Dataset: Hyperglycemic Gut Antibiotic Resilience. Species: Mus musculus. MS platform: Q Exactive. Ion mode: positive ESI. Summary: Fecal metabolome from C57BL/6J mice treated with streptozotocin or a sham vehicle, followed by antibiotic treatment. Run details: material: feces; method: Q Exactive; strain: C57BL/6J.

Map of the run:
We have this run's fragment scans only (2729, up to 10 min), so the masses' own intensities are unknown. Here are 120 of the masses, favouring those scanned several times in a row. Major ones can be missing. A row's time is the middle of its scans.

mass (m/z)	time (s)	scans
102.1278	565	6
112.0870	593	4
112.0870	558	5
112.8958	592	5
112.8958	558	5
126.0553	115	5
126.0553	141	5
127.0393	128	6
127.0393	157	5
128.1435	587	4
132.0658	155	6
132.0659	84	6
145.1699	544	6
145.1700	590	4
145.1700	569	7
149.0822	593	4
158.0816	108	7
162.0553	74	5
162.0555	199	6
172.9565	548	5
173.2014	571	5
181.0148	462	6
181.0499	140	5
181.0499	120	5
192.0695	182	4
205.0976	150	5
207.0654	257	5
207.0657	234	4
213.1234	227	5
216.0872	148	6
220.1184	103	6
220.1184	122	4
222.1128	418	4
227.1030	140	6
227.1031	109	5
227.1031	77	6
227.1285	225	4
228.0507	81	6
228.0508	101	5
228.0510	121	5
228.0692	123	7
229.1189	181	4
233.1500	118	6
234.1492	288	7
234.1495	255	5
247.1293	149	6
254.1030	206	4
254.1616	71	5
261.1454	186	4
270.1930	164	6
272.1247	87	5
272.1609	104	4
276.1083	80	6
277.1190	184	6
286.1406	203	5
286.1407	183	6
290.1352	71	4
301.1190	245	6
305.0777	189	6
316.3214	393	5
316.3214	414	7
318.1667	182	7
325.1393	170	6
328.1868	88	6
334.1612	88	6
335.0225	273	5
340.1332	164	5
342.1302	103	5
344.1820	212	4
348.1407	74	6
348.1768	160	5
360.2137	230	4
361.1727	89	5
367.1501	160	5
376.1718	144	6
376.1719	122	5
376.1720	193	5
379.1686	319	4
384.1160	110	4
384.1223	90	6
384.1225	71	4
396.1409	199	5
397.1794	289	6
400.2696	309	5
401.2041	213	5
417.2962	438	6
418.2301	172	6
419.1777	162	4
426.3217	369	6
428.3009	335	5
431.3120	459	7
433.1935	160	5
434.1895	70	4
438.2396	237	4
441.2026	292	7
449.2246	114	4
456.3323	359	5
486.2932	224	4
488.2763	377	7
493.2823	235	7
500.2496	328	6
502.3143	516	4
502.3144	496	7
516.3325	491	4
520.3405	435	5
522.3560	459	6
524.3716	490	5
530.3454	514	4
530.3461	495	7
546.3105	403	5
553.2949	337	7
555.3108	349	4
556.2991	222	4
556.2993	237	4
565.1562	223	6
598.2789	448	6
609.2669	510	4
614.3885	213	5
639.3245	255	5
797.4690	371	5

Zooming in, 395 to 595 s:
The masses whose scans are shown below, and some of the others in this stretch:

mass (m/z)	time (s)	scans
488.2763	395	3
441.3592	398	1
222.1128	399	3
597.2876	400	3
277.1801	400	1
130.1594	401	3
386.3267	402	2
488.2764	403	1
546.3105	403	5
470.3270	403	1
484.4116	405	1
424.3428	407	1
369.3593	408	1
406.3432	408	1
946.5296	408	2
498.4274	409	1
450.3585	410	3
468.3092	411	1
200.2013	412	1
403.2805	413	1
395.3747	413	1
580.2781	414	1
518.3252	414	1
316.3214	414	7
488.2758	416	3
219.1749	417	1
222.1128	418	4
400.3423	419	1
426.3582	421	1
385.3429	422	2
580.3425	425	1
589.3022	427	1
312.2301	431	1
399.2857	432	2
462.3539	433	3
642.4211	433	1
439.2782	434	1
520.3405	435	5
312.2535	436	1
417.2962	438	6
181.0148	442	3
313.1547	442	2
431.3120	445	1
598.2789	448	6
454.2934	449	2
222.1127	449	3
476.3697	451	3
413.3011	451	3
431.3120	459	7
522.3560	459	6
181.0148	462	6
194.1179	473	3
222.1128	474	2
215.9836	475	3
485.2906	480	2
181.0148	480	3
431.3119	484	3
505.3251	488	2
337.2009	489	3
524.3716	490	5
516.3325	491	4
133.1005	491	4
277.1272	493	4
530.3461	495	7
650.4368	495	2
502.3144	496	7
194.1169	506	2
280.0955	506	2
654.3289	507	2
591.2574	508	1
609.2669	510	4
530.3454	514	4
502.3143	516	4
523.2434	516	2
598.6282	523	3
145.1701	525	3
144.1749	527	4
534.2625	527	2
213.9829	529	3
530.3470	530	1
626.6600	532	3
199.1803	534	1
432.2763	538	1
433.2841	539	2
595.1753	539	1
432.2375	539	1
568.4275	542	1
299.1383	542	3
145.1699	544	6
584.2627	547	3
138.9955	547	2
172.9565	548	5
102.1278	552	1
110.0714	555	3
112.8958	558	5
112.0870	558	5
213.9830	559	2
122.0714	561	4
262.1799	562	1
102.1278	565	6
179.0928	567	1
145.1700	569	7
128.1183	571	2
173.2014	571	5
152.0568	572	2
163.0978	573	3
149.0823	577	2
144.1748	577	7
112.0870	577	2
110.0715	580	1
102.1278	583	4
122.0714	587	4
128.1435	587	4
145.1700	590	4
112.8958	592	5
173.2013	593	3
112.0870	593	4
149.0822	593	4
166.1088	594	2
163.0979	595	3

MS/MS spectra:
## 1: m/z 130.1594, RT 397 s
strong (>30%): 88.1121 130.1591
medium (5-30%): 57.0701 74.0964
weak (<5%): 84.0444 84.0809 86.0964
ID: The ion is C8H20N+. Likely class: Organonitrogen compounds. Possibly formed in the source.
Fragment ions: 57.0701: C4H9+ loss of C4H11N; 74.0964: C4H12N+ loss of C4H8; 88.1121: C5H14N+ loss of C3H6; 130.1591: C8H20N+ (precursor)

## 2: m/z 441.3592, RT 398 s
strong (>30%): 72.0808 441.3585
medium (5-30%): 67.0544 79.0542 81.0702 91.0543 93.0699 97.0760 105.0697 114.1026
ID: C27H45N4O+; most likely C27H44N4O as [M+H]+. No structure assigned.
Fragment ions: 67.0544: C5H7+; 72.0808: C4H10N+; 79.0542: C6H7+; 81.0702: C6H9+; 91.0543: C7H7+; 93.0699: C7H9+; 97.0760: C5H9N2+; 105.0697: C8H9+; 114.1026: C5H12N3+; 441.3585: C27H45N4O+ (precursor)

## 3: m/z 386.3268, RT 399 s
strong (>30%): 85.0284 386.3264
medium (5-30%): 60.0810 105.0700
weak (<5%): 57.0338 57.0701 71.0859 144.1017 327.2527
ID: acylcarnitine; CAR 15:0; C22H43NO4; [M+H]+.
Fragment ions: 60.0810: C3H10N+; 85.0284: C4H5O2+; 105.0700: C8H9+; 386.3264: C22H44NO4+ (precursor)

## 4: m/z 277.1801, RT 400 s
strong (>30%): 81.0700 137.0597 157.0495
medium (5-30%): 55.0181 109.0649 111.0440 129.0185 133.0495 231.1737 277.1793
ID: The ion is C17H25O3+.
Fragment ions: 55.0181: C3H3O+; 81.0700: C6H9+; 109.0649: C7H9O+; 111.0440: C6H7O2+; 137.0597: C8H9O2+; 231.1737: C16H23O+ loss of CH2O2; 277.1793: C17H25O3+ (precursor)

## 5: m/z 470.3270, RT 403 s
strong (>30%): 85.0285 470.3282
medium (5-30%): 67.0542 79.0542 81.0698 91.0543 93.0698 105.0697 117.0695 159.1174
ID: The ion is C29H44NO4+. Likely class: Fatty Acyls.
Fragment ions: 67.0542: C5H7+; 79.0542: C6H7+; 81.0698: C6H9+; 85.0285: C4H5O2+; 91.0543: C7H7+; 93.0698: C7H9+; 105.0697: C8H9+; 117.0695: C9H9+; 159.1174: C12H15+; 470.3282: C29H44NO4+ (precursor)

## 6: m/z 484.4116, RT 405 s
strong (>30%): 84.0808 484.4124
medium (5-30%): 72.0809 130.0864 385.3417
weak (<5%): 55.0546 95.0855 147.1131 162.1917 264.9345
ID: C27H54N3O4+; most likely C27H53N3O4 as [M+H]+. No structure assigned. Likely class: Carboxylic acids and derivatives.
Fragment ions: 55.0546: C4H7+; 72.0809: C4H10N+; 84.0808: C5H10N+; 130.0864: C6H12NO2+; 385.3417: C22H45N2O3+ loss of C5H9NO; 484.4124: C27H54N3O4+ (precursor)

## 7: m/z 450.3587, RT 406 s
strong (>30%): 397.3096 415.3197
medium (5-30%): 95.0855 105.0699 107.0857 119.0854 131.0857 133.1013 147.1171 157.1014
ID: The ion is C27H48NO4+. Likely class: Steroids and steroid derivatives.
Fragment ions: 95.0855: C7H11+; 105.0699: C8H9+; 107.0857: C8H11+; 119.0854: C9H11+; 131.0857: C10H11+; 133.1013: C10H13+; 147.1171: C11H15+; 157.1014: C12H13+; 397.3096: C27H41O2+ loss of 2 H2O + NH3; 415.3197: C27H43O3+ loss of H2O + NH3

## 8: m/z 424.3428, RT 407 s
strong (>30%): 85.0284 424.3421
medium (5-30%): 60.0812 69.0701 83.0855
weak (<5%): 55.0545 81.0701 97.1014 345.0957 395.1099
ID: The ion is C25H46NO4+. Likely class: Fatty Acyls.
Fragment ions: 55.0545: C4H7+; 60.0812: C3H10N+; 69.0701: C5H9+; 81.0701: C6H9+; 83.0855: C6H11+; 85.0284: C4H5O2+; 97.1014: C7H13+; 424.3421: C25H46NO4+ (precursor)

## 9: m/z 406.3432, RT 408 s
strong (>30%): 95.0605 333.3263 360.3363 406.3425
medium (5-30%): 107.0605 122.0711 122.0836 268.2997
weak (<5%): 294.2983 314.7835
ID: C24H44N3O2+; most likely C24H43N3O2 as [M+H]+. No structure assigned. Likely class: Carboxylic acids and derivatives.
Ranked candidates for C24H43N3O2 [M+H]+: 0.17 CCCCCCCCCCCCCCCCCC1NC(C(=O)O)Cc2[nH]cnc21 (in silico); 0.83 none of these
Fragment ions: 95.0605: C5H7N2+; 107.0605: C6H7N2+; 122.0711: C6H8N3+; 122.0836: C7H10N2+•; 268.2997: C18H38N+; 333.3263: C22H41N2+ loss of C2H3NO2; 360.3363: C23H42N3+ loss of CH2O2; 406.3425: C24H44N3O2+ (precursor)

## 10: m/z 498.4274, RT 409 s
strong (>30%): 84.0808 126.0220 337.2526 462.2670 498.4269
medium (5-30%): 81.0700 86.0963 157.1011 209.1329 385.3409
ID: C28H56N3O4+; most likely C28H55N3O4 as [M+H]+. No structure assigned.
Fragment ions: 81.0700: C6H9+; 84.0808: C5H10N+; 86.0963: C5H12N+; 157.1011: C12H13+; 209.1329: C16H17+; 498.4269: C28H56N3O4+ (precursor)

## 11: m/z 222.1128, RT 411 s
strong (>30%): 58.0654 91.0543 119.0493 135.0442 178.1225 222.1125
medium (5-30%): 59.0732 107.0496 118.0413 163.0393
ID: The ion is C12H16NO3+.
Fragment ions: 58.0654: C3H8N+; 91.0543: C7H7+; 107.0496: C7H7O+; 118.0413: C8H6O+•; 119.0493: C8H7O+; 135.0442: C8H7O2+ loss of C4H9NO; 163.0393: C9H7O3+ loss of C3H9N; 178.1225: C11H16NO+ loss of CO2; 222.1125: C12H16NO3+ (precursor)

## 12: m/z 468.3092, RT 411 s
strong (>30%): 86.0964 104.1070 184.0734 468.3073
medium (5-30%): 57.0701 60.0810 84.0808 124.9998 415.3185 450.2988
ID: lysophosphatidylcholine; LPC 14:0; C22H46NO7P; [M+H]+.
Fragment ions: 57.0701: C4H9+; 60.0810: C3H10N+; 84.0808: C5H10N+; 86.0964: C5H12N+; 104.1070: C5H14NO+; 124.9998: C2H6O4P+; 184.0734: C5H15NO4P+; 450.2988: C22H45NO6P+ loss of H2O; 468.3073: C22H47NO7P+ (precursor)

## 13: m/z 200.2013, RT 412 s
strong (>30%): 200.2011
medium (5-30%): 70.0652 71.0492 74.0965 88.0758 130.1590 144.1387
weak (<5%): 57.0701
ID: C12H26NO+; most likely C12H25NO as [M+H]+. No structure assigned.
Ranked candidates for C12H25NO [M+H]+: 0.47 N,N-dibutylbutanamide, CCCCN(CCCC)C(=O)CCC; 0.53 none of these
Fragment ions: 57.0701: C4H9+; 70.0652: C4H8N+; 71.0492: C4H7O+; 74.0965: C4H12N+; 88.0758: C4H10NO+; 130.1590: C8H20N+ loss of C4H6O; 144.1387: C8H18NO+ loss of C4H8; 200.2011: C12H26NO+ (precursor)

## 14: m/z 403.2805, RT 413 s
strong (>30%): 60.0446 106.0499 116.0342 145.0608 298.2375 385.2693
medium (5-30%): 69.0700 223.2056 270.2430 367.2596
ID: C20H39N2O6+; most likely C20H38N2O6 as [M+H]+. No structure assigned. Likely class: Carboxylic acids and derivatives.
Ranked candidates for C20H38N2O6 [M+H]+: 0.12 CC(C)CCCCCCCCCC(O)CC(=O)NCC(=O)NC(CO)C(=O)O (in silico); 0.06 CCCCCCCCCCCCC(O)CC(=O)NCC(=O)NC(CO)C(=O)O (in silico); 0.82 none of these
Fragment ions: 60.0446: C2H6NO+; 69.0700: C5H9+; 106.0499: C3H8NO3+; 116.0342: C4H6NO3+; 145.0608: C5H9N2O3+; 223.2056: C15H27O+; 270.2430: C16H32NO2+; 298.2375: C17H32NO3+; 367.2596: C20H35N2O4+ loss of 2 H2O; 385.2693: C20H37N2O5+ loss of H2O

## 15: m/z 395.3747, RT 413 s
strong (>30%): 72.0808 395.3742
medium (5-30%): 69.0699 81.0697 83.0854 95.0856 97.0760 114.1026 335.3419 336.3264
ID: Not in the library, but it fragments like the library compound (CCCCCCCCCCCCCC(=O)NCCCCN=C(N)N) offset by +54.0470 = +C4H6. (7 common, 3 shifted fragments) Formula C23H46N4O, [M+H]+. Treat the relationship as a lead only.
Fragment ions: 72.0808: C4H10N+; 81.0697: C6H9+; 95.0856: C7H11+; 97.0760: C5H9N2+; 114.1026: C5H12N3+; 335.3419: C22H43N2+ loss of CH4N2O; 336.3264: C22H42NO+ loss of CH5N3; 395.3742: C23H47N4O+ (precursor)

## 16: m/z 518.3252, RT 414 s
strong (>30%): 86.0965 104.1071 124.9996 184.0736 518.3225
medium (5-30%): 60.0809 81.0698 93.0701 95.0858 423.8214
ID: LPC 18:3, C26H48NO7P, [M+H]+; lysophosphatidylcholine by its class-specific fragments.
Fragment ions: 60.0809: C3H10N+; 81.0698: C6H9+; 86.0965: C5H12N+; 93.0701: C7H9+; 95.0858: C7H11+; 104.1071: C5H14NO+; 124.9996: C2H6O4P+; 184.0736: C5H15NO4P+; 518.3225: C26H49NO7P+ (precursor)

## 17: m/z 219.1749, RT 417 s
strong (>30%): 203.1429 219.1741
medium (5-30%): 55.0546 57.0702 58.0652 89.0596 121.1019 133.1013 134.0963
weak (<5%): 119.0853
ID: The ion is C15H23O+.
Ranked candidates for C15H22O [M+H]+: 0.09 Turmerone, CC(C)=CC(=O)CC(C)C1=CCC(C)=CC1; 0.06 Tumerone, CC(C)=CC(=O)CC(C)C1=CC=C(C)CC1; 0.04 3,5-Di-tert-butylbenzaldehyde, CC(C)(C)c1cc(C=O)cc(C(C)(C)C)c1; 0.81 none of these
Fragment ions: 55.0546: C4H7+; 57.0702: C4H9+; 119.0853: C9H11+; 121.1019: C9H13+ loss of C6H10O; 133.1013: C10H13+ loss of C5H10O; 203.1429: C14H19O+ loss of CH4; 219.1741: C15H23O+ (precursor)

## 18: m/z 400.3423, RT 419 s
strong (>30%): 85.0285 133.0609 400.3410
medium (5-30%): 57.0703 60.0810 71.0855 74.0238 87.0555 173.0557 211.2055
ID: The ion is C23H46NO4+.

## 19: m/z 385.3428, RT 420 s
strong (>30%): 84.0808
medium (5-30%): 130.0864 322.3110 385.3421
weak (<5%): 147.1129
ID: C22H45N2O3+; most likely C22H44N2O3 as [M+H]+. No structure assigned. Likely class: Carboxylic acids and derivatives.
Ranked candidates for C22H44N2O3 [M+H]+: 0.18 2-amino-6-(hexadecanoylamino)hexanoic acid, CCCCCCCCCCCCCCCC(=O)NCCCCC(N)C(=O)O; 0.12 Lys-C16:0, CCCCCCCCCCCCCCCC(=O)NC(CCCCN)C(=O)O; 0.70 none of these
Fragment ions: 84.0808: C5H10N+; 130.0864: C6H12NO2+; 322.3110: C21H40NO+ loss of CH5NO2; 385.3421: C22H45N2O3+ (precursor)

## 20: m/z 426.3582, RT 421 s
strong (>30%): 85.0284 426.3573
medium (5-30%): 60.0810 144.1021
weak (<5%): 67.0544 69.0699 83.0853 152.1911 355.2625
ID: The ion is C25H48NO4+. Likely class: Fatty Acyls.
Fragment ions: 60.0810: C3H10N+; 85.0284: C4H5O2+; 144.1021: C7H14NO2+; 426.3573: C25H48NO4+ (precursor)

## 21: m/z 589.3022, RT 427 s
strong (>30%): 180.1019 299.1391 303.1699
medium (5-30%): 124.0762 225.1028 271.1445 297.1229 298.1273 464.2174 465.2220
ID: C33H41N4O6+; most likely C33H40N4O6 as [M+H]+. No structure assigned. Likely class: Tetrapyrroles and derivatives.
Fragment ions: 124.0762: C7H10NO+; 180.1019: C10H14NO2+; 225.1028: C14H13N2O+; 271.1445: C16H19N2O2+; 297.1229: C17H17N2O3+; 299.1391: C17H19N2O3+; 303.1699: C17H23N2O3+; 464.2174: C26H30N3O5+

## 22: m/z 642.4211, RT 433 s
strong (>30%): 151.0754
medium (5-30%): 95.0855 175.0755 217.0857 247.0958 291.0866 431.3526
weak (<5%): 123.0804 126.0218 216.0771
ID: C34H60NO10+; most likely C34H56O10 as [M+NH4]+. No structure assigned. Likely class: Prenol lipids.
Fragment ions: 95.0855: C7H11+; 151.0754: C9H11O2+; 175.0755: C11H11O2+; 217.0857: C13H13O3+; 247.0958: C14H15O4+; 291.0866: C15H15O6+; 431.3526: C28H47O3+

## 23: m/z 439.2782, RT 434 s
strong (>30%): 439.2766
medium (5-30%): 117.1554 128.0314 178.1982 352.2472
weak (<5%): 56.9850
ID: C21H40N2NaO6+; most likely C21H40N2O6 as [M+Na]+. No structure assigned. Likely class: Carboxylic acids and derivatives. Another ion of the same compound would help confirm this.
Fragment ions: 128.0314: C3H7NNaO3+; 439.2766: C21H40N2NaO6+ (precursor)

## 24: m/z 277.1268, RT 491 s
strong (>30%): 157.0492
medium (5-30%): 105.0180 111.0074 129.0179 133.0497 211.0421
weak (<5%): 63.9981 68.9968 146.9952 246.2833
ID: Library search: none. No confident formula. Low-mass fragments fit 133.0497 C5H9O4+, 105.0180 C3H5O4+.

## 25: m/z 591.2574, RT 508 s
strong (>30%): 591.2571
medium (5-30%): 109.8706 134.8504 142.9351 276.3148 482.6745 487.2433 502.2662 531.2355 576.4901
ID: Tentative composition C32H40NaO9+.

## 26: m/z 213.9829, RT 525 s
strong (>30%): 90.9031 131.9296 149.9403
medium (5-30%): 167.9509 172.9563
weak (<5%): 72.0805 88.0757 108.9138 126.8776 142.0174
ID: Reads as inorganic or metal-containing ion.

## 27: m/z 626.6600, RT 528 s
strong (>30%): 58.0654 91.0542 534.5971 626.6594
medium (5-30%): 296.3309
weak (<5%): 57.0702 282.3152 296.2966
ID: Tentatively benzyl-methyl-dioctadecylazanium, CCCCCCCCCCCCCCCCCC[N+](C)(CCCCCCCCCCCCCCCCCC)Cc1ccccc1 or a related isomer (C44H84N, [M]+). Likely class: Benzene and substituted derivatives.
Fragment ions: 57.0702: C4H9+; 58.0654: C3H8N+; 91.0542: C7H7+; 282.3152: C19H40N+; 296.3309: C20H42N+; 534.5971: C37H76N+ loss of C7H8; 626.6594: C44H84N+ (precursor)

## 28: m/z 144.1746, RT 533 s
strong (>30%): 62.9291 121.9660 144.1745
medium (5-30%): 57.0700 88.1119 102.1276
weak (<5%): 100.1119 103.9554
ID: Tentative composition C9H22N+. Much of the strong signal is not assigned to this ion.

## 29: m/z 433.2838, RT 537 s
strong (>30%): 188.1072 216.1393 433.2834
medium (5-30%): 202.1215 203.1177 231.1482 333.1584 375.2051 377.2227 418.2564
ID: Likely CCOc1ccc2c(c1)C(C)=CC(C)(C)N2c1cc(OCC)cc2c1NC(C)(C)C=C2C (C28H36N2O2, [M+H]+). Likely class: Quinolines and derivatives.
Ranked candidates for C28H36N2O2 [M+H]+: 0.78 CCOc1ccc2c(c1)C(C)=CC(C)(C)N2c1cc(OCC)cc2c1NC(C)(C)C=C2C; 0.22 none of these
Fragment ions: 188.1072: C12H14NO+; 203.1177: C12H15N2O+; 216.1393: C14H18NO+; 377.2227: C24H29N2O2+ loss of C4H8; 433.2834: C28H37N2O2+ (precursor)

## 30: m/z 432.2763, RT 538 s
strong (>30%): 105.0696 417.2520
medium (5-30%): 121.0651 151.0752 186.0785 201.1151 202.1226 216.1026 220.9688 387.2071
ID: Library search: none. No confident formula. Low-mass fragments fit 121.0651 C8H9O+, 105.0696 C8H9+.

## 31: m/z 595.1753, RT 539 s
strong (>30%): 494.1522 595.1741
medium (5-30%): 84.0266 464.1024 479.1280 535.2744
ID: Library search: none. Tentative formulas, best first: C30H31N2O9S+, score 0.12.

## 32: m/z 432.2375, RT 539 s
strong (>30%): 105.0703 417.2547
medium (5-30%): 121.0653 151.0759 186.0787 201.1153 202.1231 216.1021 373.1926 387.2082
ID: Tentative composition C24H34NO6+. This scan alone may not settle the call. Much of the strong signal is not assigned to this ion.

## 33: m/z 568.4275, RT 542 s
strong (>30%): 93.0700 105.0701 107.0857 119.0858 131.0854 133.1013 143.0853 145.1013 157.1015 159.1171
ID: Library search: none. Tentative formulas, best first: C38H54N3O+, score 0.36. Low-mass fragments fit 159.1171 C12H15+, 157.1015 C12H13+, 145.1013 C11H13+, 143.0853 C11H11+, 133.1013 C10H13+, 131.0854 C10H11+, 119.0858 C9H11+, 107.0857 C8H11+, 105.0701 C8H9+, 93.0700 C7H9+.

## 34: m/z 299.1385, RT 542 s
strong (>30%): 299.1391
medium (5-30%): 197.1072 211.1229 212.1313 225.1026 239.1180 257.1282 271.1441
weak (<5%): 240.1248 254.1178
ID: C17H19N2O3+; most likely C17H18N2O3 as [M+H]+. No structure assigned.
Fragment ions: 197.1072: C13H13N2+; 211.1229: C14H15N2+ loss of C3H4O3; 212.1313: C14H16N2+•; 225.1026: C14H13N2O+ loss of C3H6O2; 239.1180: C15H15N2O+ loss of C2H4O2; 254.1178: C16H16NO2+ loss of CH3NO; 257.1282: C15H17N2O2+ loss of C2H2O; 271.1441: C16H19N2O2+ loss of CO; 299.1391: C17H19N2O3+ (precursor)

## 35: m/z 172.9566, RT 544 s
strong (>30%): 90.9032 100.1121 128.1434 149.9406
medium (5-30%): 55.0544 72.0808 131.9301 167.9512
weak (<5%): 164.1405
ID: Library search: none. No confident formula.

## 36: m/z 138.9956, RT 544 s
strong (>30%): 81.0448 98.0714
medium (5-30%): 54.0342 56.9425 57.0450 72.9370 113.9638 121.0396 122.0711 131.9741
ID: Reads as inorganic or metal-containing ion. This scan alone may not settle the call.

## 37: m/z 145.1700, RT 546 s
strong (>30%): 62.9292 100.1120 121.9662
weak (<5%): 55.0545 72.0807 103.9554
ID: C8H21N2+; most likely C8H20N2 as [M+H]+. No structure assigned. Much of the strong signal is not assigned to this ion.

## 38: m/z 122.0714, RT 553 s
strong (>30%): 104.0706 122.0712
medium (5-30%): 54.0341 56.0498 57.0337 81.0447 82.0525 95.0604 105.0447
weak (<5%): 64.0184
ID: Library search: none. No confident formula. Losses from the precursor: NH3 to 105.0447, HCN to 95.0604. Low-mass fragments fit 105.0447 C6H5N2+, 95.0604 C5H7N2+, 81.0447 C4H5N2+, 64.0184 C4H2N+, 57.0337 C3H5O+, 54.0341 C3H4N+.

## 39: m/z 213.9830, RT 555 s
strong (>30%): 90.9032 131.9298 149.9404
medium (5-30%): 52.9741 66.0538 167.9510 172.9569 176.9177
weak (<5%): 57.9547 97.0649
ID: Reads as inorganic or metal-containing ion.

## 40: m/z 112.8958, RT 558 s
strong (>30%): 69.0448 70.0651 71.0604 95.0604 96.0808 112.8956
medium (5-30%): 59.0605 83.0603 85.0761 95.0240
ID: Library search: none. No confident formula.

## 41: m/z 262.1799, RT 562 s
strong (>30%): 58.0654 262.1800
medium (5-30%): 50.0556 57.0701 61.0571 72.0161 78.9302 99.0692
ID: Tentative composition C16H24NO2+.
Ranked candidates for C16H25NO3 [M+H-H2O]+: 0.26 Axomadol, COc1cccc(C2(O)CC(O)CCC2CN(C)C)c1; 0.74 none of these
Fragment ions: 57.0701: C4H9+; 58.0654: C3H8N+; 262.1800: C16H24NO2+ (precursor)

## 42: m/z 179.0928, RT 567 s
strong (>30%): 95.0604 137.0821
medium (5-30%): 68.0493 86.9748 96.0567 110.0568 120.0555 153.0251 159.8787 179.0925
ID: C8H11N4O+; most likely C8H10N4O as [M+H]+. No structure assigned.
Fragment ions: 68.0493: C4H6N+; 95.0604: C5H7N2+ loss of C3H4N2O; 120.0555: C6H6N3+ loss of C2H5NO; 137.0821: C6H9N4+ loss of C2H2O; 179.0925: C8H11N4O+ (precursor)

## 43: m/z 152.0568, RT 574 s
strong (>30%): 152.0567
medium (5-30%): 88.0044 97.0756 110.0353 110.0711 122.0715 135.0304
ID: The ion is C5H6N5O+.

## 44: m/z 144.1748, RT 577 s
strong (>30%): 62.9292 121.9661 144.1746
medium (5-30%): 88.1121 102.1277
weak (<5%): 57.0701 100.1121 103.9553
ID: Tentative composition C9H22N+. Much of the strong signal is not assigned to this ion.

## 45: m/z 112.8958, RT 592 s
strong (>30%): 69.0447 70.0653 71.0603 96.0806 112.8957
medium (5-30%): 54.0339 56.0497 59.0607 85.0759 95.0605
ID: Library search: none. No confident formula.

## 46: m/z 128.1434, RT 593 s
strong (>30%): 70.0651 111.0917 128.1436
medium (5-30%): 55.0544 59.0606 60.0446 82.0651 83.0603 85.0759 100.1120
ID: C8H18N+; most likely C8H17N as [M+H]+. No structure assigned. Much of the strong signal is not assigned to this ion.

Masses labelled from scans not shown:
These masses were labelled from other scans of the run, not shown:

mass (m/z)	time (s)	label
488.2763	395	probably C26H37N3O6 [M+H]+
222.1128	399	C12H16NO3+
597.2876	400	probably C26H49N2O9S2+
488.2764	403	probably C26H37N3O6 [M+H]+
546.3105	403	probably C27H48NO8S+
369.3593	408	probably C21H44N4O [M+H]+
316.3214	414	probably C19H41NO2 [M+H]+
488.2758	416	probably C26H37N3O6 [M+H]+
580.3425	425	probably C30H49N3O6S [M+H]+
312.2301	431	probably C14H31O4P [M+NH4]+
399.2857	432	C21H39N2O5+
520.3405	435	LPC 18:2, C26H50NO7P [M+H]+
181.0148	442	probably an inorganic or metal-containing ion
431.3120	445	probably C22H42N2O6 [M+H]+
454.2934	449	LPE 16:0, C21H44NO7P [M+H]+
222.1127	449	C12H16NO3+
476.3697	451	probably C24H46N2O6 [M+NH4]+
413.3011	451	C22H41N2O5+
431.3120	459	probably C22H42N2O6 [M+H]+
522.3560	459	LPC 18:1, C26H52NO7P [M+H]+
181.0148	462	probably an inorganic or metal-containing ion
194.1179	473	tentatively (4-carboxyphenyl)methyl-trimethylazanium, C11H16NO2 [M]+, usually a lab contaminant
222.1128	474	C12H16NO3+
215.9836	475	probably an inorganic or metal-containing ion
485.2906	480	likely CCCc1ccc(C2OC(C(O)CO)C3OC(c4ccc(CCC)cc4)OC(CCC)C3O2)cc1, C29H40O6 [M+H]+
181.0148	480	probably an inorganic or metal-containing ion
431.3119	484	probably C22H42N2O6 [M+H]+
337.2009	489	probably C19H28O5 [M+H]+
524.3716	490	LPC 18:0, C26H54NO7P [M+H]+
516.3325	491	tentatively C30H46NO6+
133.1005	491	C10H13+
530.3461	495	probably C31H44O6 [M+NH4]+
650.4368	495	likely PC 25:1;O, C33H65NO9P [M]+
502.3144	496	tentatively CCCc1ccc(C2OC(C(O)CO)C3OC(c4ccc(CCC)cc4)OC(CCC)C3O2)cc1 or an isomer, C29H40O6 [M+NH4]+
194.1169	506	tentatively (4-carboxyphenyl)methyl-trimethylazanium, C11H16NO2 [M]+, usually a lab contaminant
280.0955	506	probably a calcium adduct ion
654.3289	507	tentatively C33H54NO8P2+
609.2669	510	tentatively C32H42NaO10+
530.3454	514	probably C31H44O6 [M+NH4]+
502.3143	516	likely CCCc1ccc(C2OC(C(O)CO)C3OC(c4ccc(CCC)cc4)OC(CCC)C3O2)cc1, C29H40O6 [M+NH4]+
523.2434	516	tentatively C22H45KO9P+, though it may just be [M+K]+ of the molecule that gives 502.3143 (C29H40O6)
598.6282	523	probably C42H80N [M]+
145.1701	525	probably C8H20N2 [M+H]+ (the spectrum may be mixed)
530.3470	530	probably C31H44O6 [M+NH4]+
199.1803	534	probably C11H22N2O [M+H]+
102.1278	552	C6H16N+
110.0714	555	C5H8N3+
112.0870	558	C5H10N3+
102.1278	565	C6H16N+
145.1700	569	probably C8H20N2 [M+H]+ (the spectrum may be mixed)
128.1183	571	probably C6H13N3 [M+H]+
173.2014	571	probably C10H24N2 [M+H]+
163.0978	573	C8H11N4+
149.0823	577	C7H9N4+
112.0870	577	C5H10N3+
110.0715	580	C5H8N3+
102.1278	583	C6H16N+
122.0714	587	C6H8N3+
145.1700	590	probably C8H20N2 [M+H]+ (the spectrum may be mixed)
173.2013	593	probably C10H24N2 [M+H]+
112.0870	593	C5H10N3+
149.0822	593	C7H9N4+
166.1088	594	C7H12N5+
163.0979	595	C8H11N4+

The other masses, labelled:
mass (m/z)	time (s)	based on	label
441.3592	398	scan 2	probably C27H44N4O [M+H]+
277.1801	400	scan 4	C17H25O3+
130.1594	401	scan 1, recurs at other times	C8H20N+ (perhaps background, or a peak's tail)
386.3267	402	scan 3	CAR 15:0, C22H43NO4 [M+H]+
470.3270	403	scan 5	C29H44NO4+
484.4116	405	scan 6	probably C27H53N3O4 [M+H]+
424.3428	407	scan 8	C25H46NO4+
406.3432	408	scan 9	probably C24H43N3O2 [M+H]+
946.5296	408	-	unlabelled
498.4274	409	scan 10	probably C28H55N3O4 [M+H]+
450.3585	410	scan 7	C27H48NO4+
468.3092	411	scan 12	LPC 14:0, C22H46NO7P [M+H]+
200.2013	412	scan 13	probably C12H25NO [M+H]+
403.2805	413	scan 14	probably C20H38N2O6 [M+H]+
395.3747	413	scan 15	probably C23H46N4O [M+H]+
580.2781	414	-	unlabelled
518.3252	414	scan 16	LPC 18:3, C26H48NO7P [M+H]+
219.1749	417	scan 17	C15H23O+
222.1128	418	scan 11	C12H16NO3+
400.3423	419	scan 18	probably C23H46NO4+
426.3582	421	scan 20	C25H48NO4+
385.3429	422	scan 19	probably C22H44N2O3 [M+H]+
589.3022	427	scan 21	probably C33H40N4O6 [M+H]+
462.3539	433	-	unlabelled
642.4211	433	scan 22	probably C34H56O10 [M+NH4]+
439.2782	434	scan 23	probably C21H40N2O6 [M+Na]+
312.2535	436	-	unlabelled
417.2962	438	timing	probably [M+H]+ of the molecule that gives 439.2782 (C21H40N2O6)
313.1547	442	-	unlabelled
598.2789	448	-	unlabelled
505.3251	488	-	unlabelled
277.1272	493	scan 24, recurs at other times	unlabelled (perhaps background, or a peak's tail)
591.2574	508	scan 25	tentatively C32H40NaO9+
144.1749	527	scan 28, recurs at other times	tentatively C9H22N+ (the spectrum may be mixed) (perhaps background, or a peak's tail)
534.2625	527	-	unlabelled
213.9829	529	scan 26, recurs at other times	probably an inorganic or metal-containing ion (perhaps background, or a peak's tail)
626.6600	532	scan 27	tentatively benzyl-methyl-dioctadecylazanium or an isomer, C44H84N [M]+, usually a lab contaminant
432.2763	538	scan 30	unlabelled
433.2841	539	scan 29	likely CCOc1ccc2c(c1)C(C)=CC(C)(C)N2c1cc(OCC)cc2c1NC(C)(C)C=C2C, C28H36N2O2 [M+H]+, usually a lab contaminant
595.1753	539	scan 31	unlabelled
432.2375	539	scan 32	tentatively C24H34NO6+ (the spectrum may be mixed)
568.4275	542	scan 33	unlabelled
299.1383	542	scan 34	probably C17H18N2O3 [M+H]+
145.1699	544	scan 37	probably C8H20N2 [M+H]+ (the spectrum may be mixed)
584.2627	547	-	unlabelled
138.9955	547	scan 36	probably an inorganic or metal-containing ion
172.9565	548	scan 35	unlabelled
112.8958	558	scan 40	unlabelled
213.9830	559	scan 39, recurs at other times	probably an inorganic or metal-containing ion (perhaps background, or a peak's tail)
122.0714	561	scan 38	unlabelled
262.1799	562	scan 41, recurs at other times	tentatively C16H24NO2+ (perhaps background, or a peak's tail)
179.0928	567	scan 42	probably C8H10N4O [M+H]+
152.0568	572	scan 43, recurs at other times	probably C5H6N5O+ (perhaps background, or a peak's tail)
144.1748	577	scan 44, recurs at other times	tentatively C9H22N+ (the spectrum may be mixed) (perhaps background, or a peak's tail)
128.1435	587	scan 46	probably C8H17N [M+H]+ (the spectrum may be mixed)
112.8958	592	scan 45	unlabelled

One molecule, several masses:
- At 434 s, 2 masses probably come from one molecule, C21H40N2O6: 439.2782 [M+Na]+ and 417.2962 [M+H]+.